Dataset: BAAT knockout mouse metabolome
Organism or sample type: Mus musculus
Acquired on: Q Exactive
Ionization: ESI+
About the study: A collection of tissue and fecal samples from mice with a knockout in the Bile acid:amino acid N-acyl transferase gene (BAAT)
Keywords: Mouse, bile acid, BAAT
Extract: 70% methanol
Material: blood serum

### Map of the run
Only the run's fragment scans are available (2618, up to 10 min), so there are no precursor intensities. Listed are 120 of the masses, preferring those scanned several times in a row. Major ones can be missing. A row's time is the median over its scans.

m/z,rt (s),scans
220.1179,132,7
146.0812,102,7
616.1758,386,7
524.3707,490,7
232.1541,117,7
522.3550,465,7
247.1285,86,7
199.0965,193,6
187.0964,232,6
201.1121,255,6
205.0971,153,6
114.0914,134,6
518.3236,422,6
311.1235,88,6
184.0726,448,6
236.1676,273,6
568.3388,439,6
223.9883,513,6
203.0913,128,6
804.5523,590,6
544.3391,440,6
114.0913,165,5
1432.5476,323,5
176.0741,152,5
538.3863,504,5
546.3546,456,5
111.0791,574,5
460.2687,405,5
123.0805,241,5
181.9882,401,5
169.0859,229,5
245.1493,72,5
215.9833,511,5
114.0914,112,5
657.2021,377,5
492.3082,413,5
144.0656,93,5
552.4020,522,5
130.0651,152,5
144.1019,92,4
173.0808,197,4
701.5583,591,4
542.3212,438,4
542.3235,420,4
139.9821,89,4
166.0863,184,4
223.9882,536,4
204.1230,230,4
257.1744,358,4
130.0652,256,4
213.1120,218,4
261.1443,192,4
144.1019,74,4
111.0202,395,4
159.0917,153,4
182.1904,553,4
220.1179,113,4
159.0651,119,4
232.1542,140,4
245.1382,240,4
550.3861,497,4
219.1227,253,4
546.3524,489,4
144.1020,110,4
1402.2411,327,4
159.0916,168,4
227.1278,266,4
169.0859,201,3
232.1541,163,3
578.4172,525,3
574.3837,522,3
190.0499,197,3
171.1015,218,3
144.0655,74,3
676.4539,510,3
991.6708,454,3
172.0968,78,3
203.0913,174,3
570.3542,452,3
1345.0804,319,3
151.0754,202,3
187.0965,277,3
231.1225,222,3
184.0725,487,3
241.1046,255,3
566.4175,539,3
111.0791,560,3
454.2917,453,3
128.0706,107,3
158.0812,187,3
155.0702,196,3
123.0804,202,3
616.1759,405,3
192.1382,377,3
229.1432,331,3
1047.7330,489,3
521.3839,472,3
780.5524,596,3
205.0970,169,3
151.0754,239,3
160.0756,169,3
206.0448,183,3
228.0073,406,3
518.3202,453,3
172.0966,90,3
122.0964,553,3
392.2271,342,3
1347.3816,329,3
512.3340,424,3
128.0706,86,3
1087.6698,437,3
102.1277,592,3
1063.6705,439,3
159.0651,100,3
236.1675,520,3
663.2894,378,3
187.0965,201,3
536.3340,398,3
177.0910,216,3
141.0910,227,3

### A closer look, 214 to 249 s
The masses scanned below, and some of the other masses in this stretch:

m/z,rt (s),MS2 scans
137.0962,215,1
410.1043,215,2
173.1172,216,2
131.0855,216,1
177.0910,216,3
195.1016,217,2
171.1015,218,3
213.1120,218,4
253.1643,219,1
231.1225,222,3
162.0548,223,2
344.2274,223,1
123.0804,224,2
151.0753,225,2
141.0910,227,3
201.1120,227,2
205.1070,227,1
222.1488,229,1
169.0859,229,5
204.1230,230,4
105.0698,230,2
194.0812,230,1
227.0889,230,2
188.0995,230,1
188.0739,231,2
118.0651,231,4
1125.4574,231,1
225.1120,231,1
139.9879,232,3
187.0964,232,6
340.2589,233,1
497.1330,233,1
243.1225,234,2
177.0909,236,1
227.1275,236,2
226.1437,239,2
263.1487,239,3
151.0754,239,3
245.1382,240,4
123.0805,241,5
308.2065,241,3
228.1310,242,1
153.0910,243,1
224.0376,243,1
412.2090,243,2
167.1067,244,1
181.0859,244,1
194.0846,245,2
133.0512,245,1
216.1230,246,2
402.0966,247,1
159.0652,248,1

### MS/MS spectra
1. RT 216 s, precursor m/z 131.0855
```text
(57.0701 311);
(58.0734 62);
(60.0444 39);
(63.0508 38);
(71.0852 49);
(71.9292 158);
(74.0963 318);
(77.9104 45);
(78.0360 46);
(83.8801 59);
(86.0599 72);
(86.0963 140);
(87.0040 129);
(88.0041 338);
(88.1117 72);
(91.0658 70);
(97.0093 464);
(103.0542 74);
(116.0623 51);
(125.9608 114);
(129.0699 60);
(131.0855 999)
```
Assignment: Neutral losses: C2H4 to 103.0542. By mass alone: 129.0699 C10H9+, 103.0542 C8H7+.

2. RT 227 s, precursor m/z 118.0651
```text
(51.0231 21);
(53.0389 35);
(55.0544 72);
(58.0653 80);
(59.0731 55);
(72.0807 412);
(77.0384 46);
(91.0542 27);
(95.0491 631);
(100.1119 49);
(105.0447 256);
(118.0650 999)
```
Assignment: Composition C8H8N+; not identified further.

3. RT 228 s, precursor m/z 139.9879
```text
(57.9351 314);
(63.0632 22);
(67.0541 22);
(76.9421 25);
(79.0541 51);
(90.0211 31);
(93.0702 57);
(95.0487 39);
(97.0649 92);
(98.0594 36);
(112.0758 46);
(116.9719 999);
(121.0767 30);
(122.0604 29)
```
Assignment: Likely inorganic or metal-containing ion. This scan alone may not settle the call.

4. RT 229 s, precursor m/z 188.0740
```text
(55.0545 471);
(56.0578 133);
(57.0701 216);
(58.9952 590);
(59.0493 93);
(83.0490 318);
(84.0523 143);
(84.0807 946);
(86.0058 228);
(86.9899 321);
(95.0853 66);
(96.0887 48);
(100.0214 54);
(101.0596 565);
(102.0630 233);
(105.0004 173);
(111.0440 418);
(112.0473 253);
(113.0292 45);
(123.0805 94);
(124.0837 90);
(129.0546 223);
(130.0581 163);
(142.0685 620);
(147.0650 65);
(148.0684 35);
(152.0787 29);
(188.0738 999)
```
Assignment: Composition C8H14NO2S+; not identified further.
Fragment ions: 55.0545: C4H7+ (loss of C4H7NO2S); 57.0701: C4H9+ (loss of C4H5NO2S); 58.9952: C2H3S+ (loss of C6H11NO2); 59.0493: C3H7O+ (loss of C5H7NOS); 83.0490: C5H7O+ (loss of C3H7NOS); 84.0807: C5H10N+ (loss of C3H4O2S); 86.0058: C3H4NS+ (loss of C5H10O2); 86.9899: C3H3OS+ (loss of C5H11NO); 95.0853: C7H11+ (loss of CH3NO2S); 100.0214: C4H6NS+ (loss of C4H8O2); 101.0596: C5H9O2+ (loss of C3H5NS); 105.0004: C3H5O2S+ (loss of C5H9N); 111.0440: C6H7O2+ (loss of C2H7NS); 123.0805: C8H11O+ (loss of H3NOS); 142.0685: C7H12NS+ (loss of CH2O2); 188.0738: precursor

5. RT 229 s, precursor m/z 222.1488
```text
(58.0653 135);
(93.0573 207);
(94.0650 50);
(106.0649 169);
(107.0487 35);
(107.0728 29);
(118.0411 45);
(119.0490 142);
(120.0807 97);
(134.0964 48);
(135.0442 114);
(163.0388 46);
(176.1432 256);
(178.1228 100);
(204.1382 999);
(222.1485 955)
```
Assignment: Composition C13H20NO2+; not identified further.
Fragment ions: 58.0653: C3H8N+ (loss of C10H12O2); 93.0573: C6H7N+•; 94.0650: C6H8N+ (loss of C7H12O2); 106.0649: C7H8N+ (loss of C6H12O2); 119.0490: C8H7O+ (loss of C5H13NO); 120.0807: C8H10N+ (loss of C5H10O2); 134.0964: C9H12N+ (loss of C4H8O2); 135.0442: C8H7O2+ (loss of C5H13N); 176.1432: C12H18N+ (loss of CH2O2); 178.1228: C11H16NO+ (loss of C2H4O); 204.1382: C13H18NO+ (loss of H2O); 222.1485: precursor

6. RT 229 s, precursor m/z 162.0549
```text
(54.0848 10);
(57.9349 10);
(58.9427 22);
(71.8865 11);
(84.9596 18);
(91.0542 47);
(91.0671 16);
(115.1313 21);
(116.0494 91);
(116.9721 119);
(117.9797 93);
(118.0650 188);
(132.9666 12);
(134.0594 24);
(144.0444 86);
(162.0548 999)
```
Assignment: Tentative composition C9H8NO2+.
Fragment ions: 91.0542: C7H7+ (loss of C2HNO2); 116.0494: C8H6N+ (loss of CH2O2); 118.0650: C8H8N+ (loss of CO2); 134.0594: C8H8NO+ (loss of CO); 144.0444: C9H6NO+ (loss of H2O); 162.0548: precursor

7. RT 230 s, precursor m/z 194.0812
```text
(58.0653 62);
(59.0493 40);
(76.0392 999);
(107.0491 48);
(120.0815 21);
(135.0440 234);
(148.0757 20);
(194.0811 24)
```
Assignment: [M+H]+ of C10H11NO3, probably Phenylacetylglycine, O=C(O)CNC(=O)Cc1ccccc1.
Possible structures for C10H11NO3 [M+H]+ (probability): Phenylacetylglycine, O=C(O)CNC(=O)Cc1ccccc1, p=0.86; other, p=0.14
Fragment ions: 58.0653: C3H8N+ (loss of C7H4O3); 76.0392: C2H6NO2+ (loss of C8H6O); 107.0491: C7H7O+ (loss of C3H5NO2); 135.0440: C8H7O2+ (loss of C2H5NO); 194.0811: precursor

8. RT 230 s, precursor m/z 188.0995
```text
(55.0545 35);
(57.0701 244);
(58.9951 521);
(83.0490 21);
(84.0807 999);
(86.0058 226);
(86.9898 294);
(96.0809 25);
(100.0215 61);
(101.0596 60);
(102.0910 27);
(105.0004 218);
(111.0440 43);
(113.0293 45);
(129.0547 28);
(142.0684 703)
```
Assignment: Unassigned.

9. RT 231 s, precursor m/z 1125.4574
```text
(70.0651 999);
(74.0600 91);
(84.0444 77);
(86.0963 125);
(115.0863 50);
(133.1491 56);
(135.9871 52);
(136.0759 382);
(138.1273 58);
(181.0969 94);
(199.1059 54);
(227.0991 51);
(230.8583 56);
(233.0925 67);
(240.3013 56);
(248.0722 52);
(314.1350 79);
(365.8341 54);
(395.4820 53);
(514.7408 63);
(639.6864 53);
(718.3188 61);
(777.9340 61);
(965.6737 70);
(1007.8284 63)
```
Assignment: By mass alone: 138.1273 C9H16N+, 136.0759 C8H10NO+, 115.0863 C5H11N2O+, 86.0963 C5H12N+, 84.0444 C4H6NO+, 74.0600 C3H8NO+, 70.0651 C4H8N+.

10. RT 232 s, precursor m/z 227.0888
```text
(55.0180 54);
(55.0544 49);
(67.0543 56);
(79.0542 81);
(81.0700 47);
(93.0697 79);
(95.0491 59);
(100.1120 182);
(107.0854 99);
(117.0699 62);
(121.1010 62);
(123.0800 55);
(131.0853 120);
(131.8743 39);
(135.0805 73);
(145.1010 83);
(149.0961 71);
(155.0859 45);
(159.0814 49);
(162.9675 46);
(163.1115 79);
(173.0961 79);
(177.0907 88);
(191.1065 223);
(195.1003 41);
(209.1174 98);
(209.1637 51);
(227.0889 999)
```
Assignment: Composition C9H16NaO5+; not identified further. Another ion of the same compound would help confirm this.

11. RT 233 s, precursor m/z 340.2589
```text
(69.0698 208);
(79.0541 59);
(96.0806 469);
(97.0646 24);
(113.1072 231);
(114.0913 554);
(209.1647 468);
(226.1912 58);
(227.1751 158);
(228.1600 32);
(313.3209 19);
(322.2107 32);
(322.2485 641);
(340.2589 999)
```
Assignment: [M+H]+ of C18H33N3O3, probably O=C1CCCCCNC(=O)CCCCCNC(=O)CCCCCN1. Likely class: Lactams.
Possible structures for C18H33N3O3 [M+H]+ (probability): O=C1CCCCCNC(=O)CCCCCNC(=O)CCCCCN1, p=0.75; other, p=0.25
Fragment ions: 69.0698: C5H9+; 79.0541: C6H7+; 96.0806: C6H10N+; 113.1072: C6H13N2+; 114.0913: C6H12NO+; 209.1647: C12H21N2O+ (loss of C6H13NO2); 226.1912: C12H24N3O+ (loss of C6H10O2); 227.1751: C12H23N2O2+ (loss of C6H11NO); 228.1600: C12H22NO3+ (loss of C6H12N2); 322.2485: C18H32N3O2+ (loss of H2O); 340.2589: precursor

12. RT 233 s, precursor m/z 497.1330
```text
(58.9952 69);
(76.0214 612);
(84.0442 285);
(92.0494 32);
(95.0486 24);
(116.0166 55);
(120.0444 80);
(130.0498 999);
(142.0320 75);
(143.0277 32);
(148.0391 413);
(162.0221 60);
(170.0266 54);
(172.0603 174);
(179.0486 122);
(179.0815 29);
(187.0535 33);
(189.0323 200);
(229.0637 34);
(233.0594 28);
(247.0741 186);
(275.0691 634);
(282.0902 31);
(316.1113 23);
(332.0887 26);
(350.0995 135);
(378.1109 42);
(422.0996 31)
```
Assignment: Ion C20H25N4O9S+, likely [M+H]+ of C20H24N4O9S; structure open. Likely class: Carboxylic acids and derivatives.
Fragment ions: 58.9952: C2H3S+; 76.0214: C2H6NS+; 84.0442: C4H6NO+; 116.0166: C4H6NOS+; 120.0444: C7H6NO+; 130.0498: C5H8NO3+; 142.0320: C6H8NOS+; 148.0391: C8H6NO2+; 162.0221: C5H8NO3S+; 170.0266: C7H8NO2S+; 172.0603: C7H10NO4+; 247.0741: C9H15N2O4S+; 350.0995: C17H18O8+•; 378.1109: C17H20N3O5S+ (loss of C3H5NO4)

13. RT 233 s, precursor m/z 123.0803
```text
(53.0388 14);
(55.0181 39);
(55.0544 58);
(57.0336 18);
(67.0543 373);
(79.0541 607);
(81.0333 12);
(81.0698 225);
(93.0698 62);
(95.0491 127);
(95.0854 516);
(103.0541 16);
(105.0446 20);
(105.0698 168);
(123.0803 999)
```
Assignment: Composition C8H11O+; not identified further.
Fragment ions: 55.0181: C3H3O+ (loss of C5H8); 55.0544: C4H7+ (loss of C4H4O); 67.0543: C5H7+ (loss of C3H4O); 79.0541: C6H7+ (loss of C2H4O); 81.0698: C6H9+ (loss of C2H2O); 93.0698: C7H9+ (loss of CH2O); 95.0491: C6H7O+ (loss of C2H4); 95.0854: C7H11+ (loss of CO); 105.0698: C8H9+ (loss of H2O); 123.0803: precursor

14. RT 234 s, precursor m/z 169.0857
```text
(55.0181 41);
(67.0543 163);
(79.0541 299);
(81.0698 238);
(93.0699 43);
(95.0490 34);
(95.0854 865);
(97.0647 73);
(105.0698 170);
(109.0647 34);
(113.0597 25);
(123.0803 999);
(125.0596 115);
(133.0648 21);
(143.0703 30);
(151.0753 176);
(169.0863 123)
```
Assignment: Composition C9H13O3+; not identified further.
Fragment ions: 55.0181: C3H3O+ (loss of C6H10O2); 67.0543: C5H7+ (loss of C4H6O3); 79.0541: C6H7+ (loss of C3H6O3); 81.0698: C6H9+ (loss of C3H4O3); 93.0699: C7H9+ (loss of C2H4O3); 95.0854: C7H11+ (loss of C2H2O3); 97.0647: C6H9O+ (loss of C3H4O2); 105.0698: C8H9+ (loss of CH2O2 + H2O); 123.0803: C8H11O+ (loss of CH2O2); 125.0596: C7H9O2+ (loss of C2H4O); 151.0753: C9H11O2+ (loss of H2O); 169.0863: precursor

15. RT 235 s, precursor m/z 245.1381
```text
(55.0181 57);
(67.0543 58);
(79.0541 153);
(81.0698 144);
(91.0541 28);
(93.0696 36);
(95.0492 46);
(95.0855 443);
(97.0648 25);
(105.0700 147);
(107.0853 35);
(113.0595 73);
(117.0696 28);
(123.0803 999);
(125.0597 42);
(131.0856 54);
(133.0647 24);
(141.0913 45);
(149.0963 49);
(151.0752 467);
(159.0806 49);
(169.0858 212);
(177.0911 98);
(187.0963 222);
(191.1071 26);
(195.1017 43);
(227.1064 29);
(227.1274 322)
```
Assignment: Composition C12H21O5+; not identified further.
Fragment ions: 55.0181: C3H3O+ (loss of C9H18O4); 67.0543: C5H7+ (loss of C7H14O5); 79.0541: C6H7+ (loss of C6H14O5); 81.0698: C6H9+ (loss of C6H12O5); 95.0492: C6H7O+ (loss of C6H14O4); 95.0855: C7H11+ (loss of C5H10O5); 105.0700: C8H9+; 113.0595: C6H9O2+ (loss of C6H12O3); 123.0803: C8H11O+ (loss of C4H10O4); 125.0597: C7H9O2+ (loss of C5H12O3); 131.0856: C10H11+; 141.0913: C8H13O2+ (loss of C4H8O3); 149.0963: C10H13O+; 151.0752: C9H11O2+; 159.0806: C11H11O+; 169.0858: C9H13O3+ (loss of C3H8O2); 177.0911: C11H13O2+; 187.0963: C9H15O4+ (loss of C3H6O); 195.1017: C11H15O3+; 227.1274: C12H19O4+ (loss of H2O)

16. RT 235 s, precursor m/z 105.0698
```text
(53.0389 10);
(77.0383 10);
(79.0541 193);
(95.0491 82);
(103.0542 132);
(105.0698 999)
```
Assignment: Composition C8H9+; not identified further.

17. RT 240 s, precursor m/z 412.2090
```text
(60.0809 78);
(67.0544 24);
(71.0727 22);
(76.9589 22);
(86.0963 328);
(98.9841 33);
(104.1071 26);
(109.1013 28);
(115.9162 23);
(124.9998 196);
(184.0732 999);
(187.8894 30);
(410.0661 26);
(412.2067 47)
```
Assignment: Tentatively the lipid LPC 9:1;O (C17H34NO8P, [M+H]+).
Fragment ions: 60.0809: C3H10N+; 86.0963: C5H12N+; 124.9998: C2H6O4P+; 184.0732: C5H15NO4P+; 412.2067: precursor

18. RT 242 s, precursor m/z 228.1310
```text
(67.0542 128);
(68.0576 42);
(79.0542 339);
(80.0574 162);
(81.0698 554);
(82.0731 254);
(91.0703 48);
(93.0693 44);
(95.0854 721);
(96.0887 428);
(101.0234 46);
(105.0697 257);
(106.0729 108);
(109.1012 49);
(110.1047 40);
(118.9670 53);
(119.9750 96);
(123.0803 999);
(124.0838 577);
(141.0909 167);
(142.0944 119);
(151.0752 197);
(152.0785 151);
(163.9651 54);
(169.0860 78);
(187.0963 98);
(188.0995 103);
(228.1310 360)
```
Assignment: Composition C12H19O4+; not identified further. What was isolated is the M+1 isotope of that ion.

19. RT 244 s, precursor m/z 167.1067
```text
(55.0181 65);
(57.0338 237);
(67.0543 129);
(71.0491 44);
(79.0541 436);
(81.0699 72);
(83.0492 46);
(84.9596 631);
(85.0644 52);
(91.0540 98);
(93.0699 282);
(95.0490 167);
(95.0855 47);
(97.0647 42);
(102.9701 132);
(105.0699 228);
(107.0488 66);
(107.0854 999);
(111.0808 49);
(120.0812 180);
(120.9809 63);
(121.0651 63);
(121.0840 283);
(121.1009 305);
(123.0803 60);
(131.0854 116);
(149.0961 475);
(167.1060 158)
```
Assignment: Neutral losses: H2O to 149.0961, 2 H2O to 131.0854, CH2O2 to 121.1009, C2H4O2 to 107.0854. By mass alone: 149.0961 C10H13O+, 123.0803 C8H11O+, 121.1009 C9H13+, 121.0651 C8H9O+, 107.0854 C8H11+, 107.0488 C7H7O+, 105.0699 C8H9+, 95.0490 C6H7O+, 93.0699 C7H9+, 91.0540 C7H7+, 85.0644 C5H9O+, 81.0699 C6H9+, 79.0541 C6H7+, 67.0543 C5H7+, 57.0338 C3H5O+, 55.0181 C3H3O+.

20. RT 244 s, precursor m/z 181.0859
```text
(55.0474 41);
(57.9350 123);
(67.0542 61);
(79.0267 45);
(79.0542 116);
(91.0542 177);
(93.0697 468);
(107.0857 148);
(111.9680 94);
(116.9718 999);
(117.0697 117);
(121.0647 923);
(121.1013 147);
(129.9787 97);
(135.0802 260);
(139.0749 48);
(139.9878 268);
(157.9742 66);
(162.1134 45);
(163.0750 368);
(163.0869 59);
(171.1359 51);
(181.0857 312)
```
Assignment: Composition C10H13O3+; not identified further.
Fragment ions: 67.0542: C5H7+ (loss of C5H6O3); 79.0542: C6H7+ (loss of C4H6O3); 91.0542: C7H7+ (loss of C3H6O3); 93.0697: C7H9+ (loss of C3H4O3); 107.0857: C8H11+ (loss of C2H2O3); 117.0697: C9H9+ (loss of CH2O2 + H2O); 121.0647: C8H9O+ (loss of C2H4O2); 135.0802: C9H11O+ (loss of CH2O2); 139.0749: C8H11O2+ (loss of C2H2O); 163.0750: C10H11O2+ (loss of H2O); 181.0857: precursor

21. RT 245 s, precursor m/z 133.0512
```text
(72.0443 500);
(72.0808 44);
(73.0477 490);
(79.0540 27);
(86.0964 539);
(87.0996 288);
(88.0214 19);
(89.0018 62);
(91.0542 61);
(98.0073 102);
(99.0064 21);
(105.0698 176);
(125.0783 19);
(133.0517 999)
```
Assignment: By mass alone: 91.0542 C7H7+, 72.0808 C4H10N+, 72.0443 C3H6NO+.

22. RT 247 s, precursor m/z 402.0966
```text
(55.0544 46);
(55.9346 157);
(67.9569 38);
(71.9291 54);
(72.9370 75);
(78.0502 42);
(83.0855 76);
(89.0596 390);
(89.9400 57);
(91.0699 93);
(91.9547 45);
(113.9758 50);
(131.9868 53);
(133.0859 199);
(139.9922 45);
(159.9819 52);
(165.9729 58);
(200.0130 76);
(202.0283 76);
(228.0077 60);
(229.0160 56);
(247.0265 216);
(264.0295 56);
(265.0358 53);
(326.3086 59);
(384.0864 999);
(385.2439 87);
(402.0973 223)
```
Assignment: Likely iron adduct ion: FeC16H26O8+.

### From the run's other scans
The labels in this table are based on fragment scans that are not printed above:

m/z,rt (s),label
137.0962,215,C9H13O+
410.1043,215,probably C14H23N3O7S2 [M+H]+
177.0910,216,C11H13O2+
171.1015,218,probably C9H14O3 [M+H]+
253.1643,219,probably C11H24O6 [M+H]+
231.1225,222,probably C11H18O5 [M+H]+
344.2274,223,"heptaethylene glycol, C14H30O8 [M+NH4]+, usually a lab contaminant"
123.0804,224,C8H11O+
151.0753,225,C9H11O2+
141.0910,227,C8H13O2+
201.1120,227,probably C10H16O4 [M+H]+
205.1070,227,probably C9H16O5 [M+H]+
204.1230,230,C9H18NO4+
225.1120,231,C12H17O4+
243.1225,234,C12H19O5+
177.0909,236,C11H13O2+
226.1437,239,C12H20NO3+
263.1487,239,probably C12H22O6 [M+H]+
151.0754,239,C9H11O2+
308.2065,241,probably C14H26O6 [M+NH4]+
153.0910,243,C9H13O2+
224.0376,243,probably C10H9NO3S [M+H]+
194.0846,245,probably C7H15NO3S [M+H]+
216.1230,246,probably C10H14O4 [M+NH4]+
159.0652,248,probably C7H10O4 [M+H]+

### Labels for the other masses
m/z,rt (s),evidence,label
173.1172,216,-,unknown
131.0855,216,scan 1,unknown
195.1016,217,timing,probably [M+H-2H2O]+ of the molecule that gives 231.1225 (C11H18O5)
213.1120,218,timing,probably [M+H-H2O]+ of the molecule that gives 231.1225 (C11H18O5)
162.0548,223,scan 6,tentatively C9H8NO2+
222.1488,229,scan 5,C13H20NO2+
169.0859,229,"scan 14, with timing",probably [M+H-2H2O]+ of the molecule that gives 205.1070 (C9H16O5)
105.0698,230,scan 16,probably C8H9+
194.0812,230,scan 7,"likely Phenylacetylglycine, C10H11NO3 [M+H]+"
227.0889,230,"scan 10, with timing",probably [M+Na]+ of the molecule that gives 205.1070 (C9H16O5)
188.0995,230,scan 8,unknown
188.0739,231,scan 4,C8H14NO2S+
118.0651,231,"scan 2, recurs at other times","probably C8H8N+ (perhaps background, or a peak's tail)"
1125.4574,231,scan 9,unknown
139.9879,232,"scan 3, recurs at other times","probably an inorganic or metal-containing ion (perhaps background, or a peak's tail)"
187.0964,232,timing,probably [M+H-H2O]+ of the molecule that gives 205.1070 (C9H16O5)
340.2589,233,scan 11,"likely O=C1CCCCCNC(=O)CCCCCNC(=O)CCCCCN1, C18H33N3O3 [M+H]+, usually a lab contaminant"
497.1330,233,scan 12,probably C20H24N4O9S [M+H]+
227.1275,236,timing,probably [M+H-2H2O]+ of the molecule that gives 263.1487 (C12H22O6)
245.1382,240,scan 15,C12H21O5+
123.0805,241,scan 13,C8H11O+
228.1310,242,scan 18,perhaps an isotope peak of C12H19O4+
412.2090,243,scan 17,"tentatively LPC 9:1;O, C17H34NO8P [M+H]+"
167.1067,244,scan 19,unknown
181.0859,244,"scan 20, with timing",probably [M+H-H2O]+ of the molecule that gives 216.1230 (C10H14O4)
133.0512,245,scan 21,unknown
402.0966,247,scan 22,probably an iron adduct ion

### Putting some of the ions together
- At 222 s, 3 masses probably come from one molecule, C11H18O5: 231.1225 [M+H]+, 213.1120 [M+H-H2O]+ and 195.1016 [M+H-2H2O]+.
- At 227 s, 4 masses probably come from one molecule, C9H16O5: 205.1070 [M+H]+, 227.0889 [M+Na]+, 187.0964 [M+H-H2O]+ and 169.0859 [M+H-2H2O]+.
- At 239 s, 2 masses probably come from one molecule, C12H22O6: 263.1487 [M+H]+ and 227.1275 [M+H-2H2O]+.
- At 246 s, 2 masses probably come from one molecule, C10H14O4: 216.1230 [M+NH4]+ and 181.0859 [M+H-H2O]+.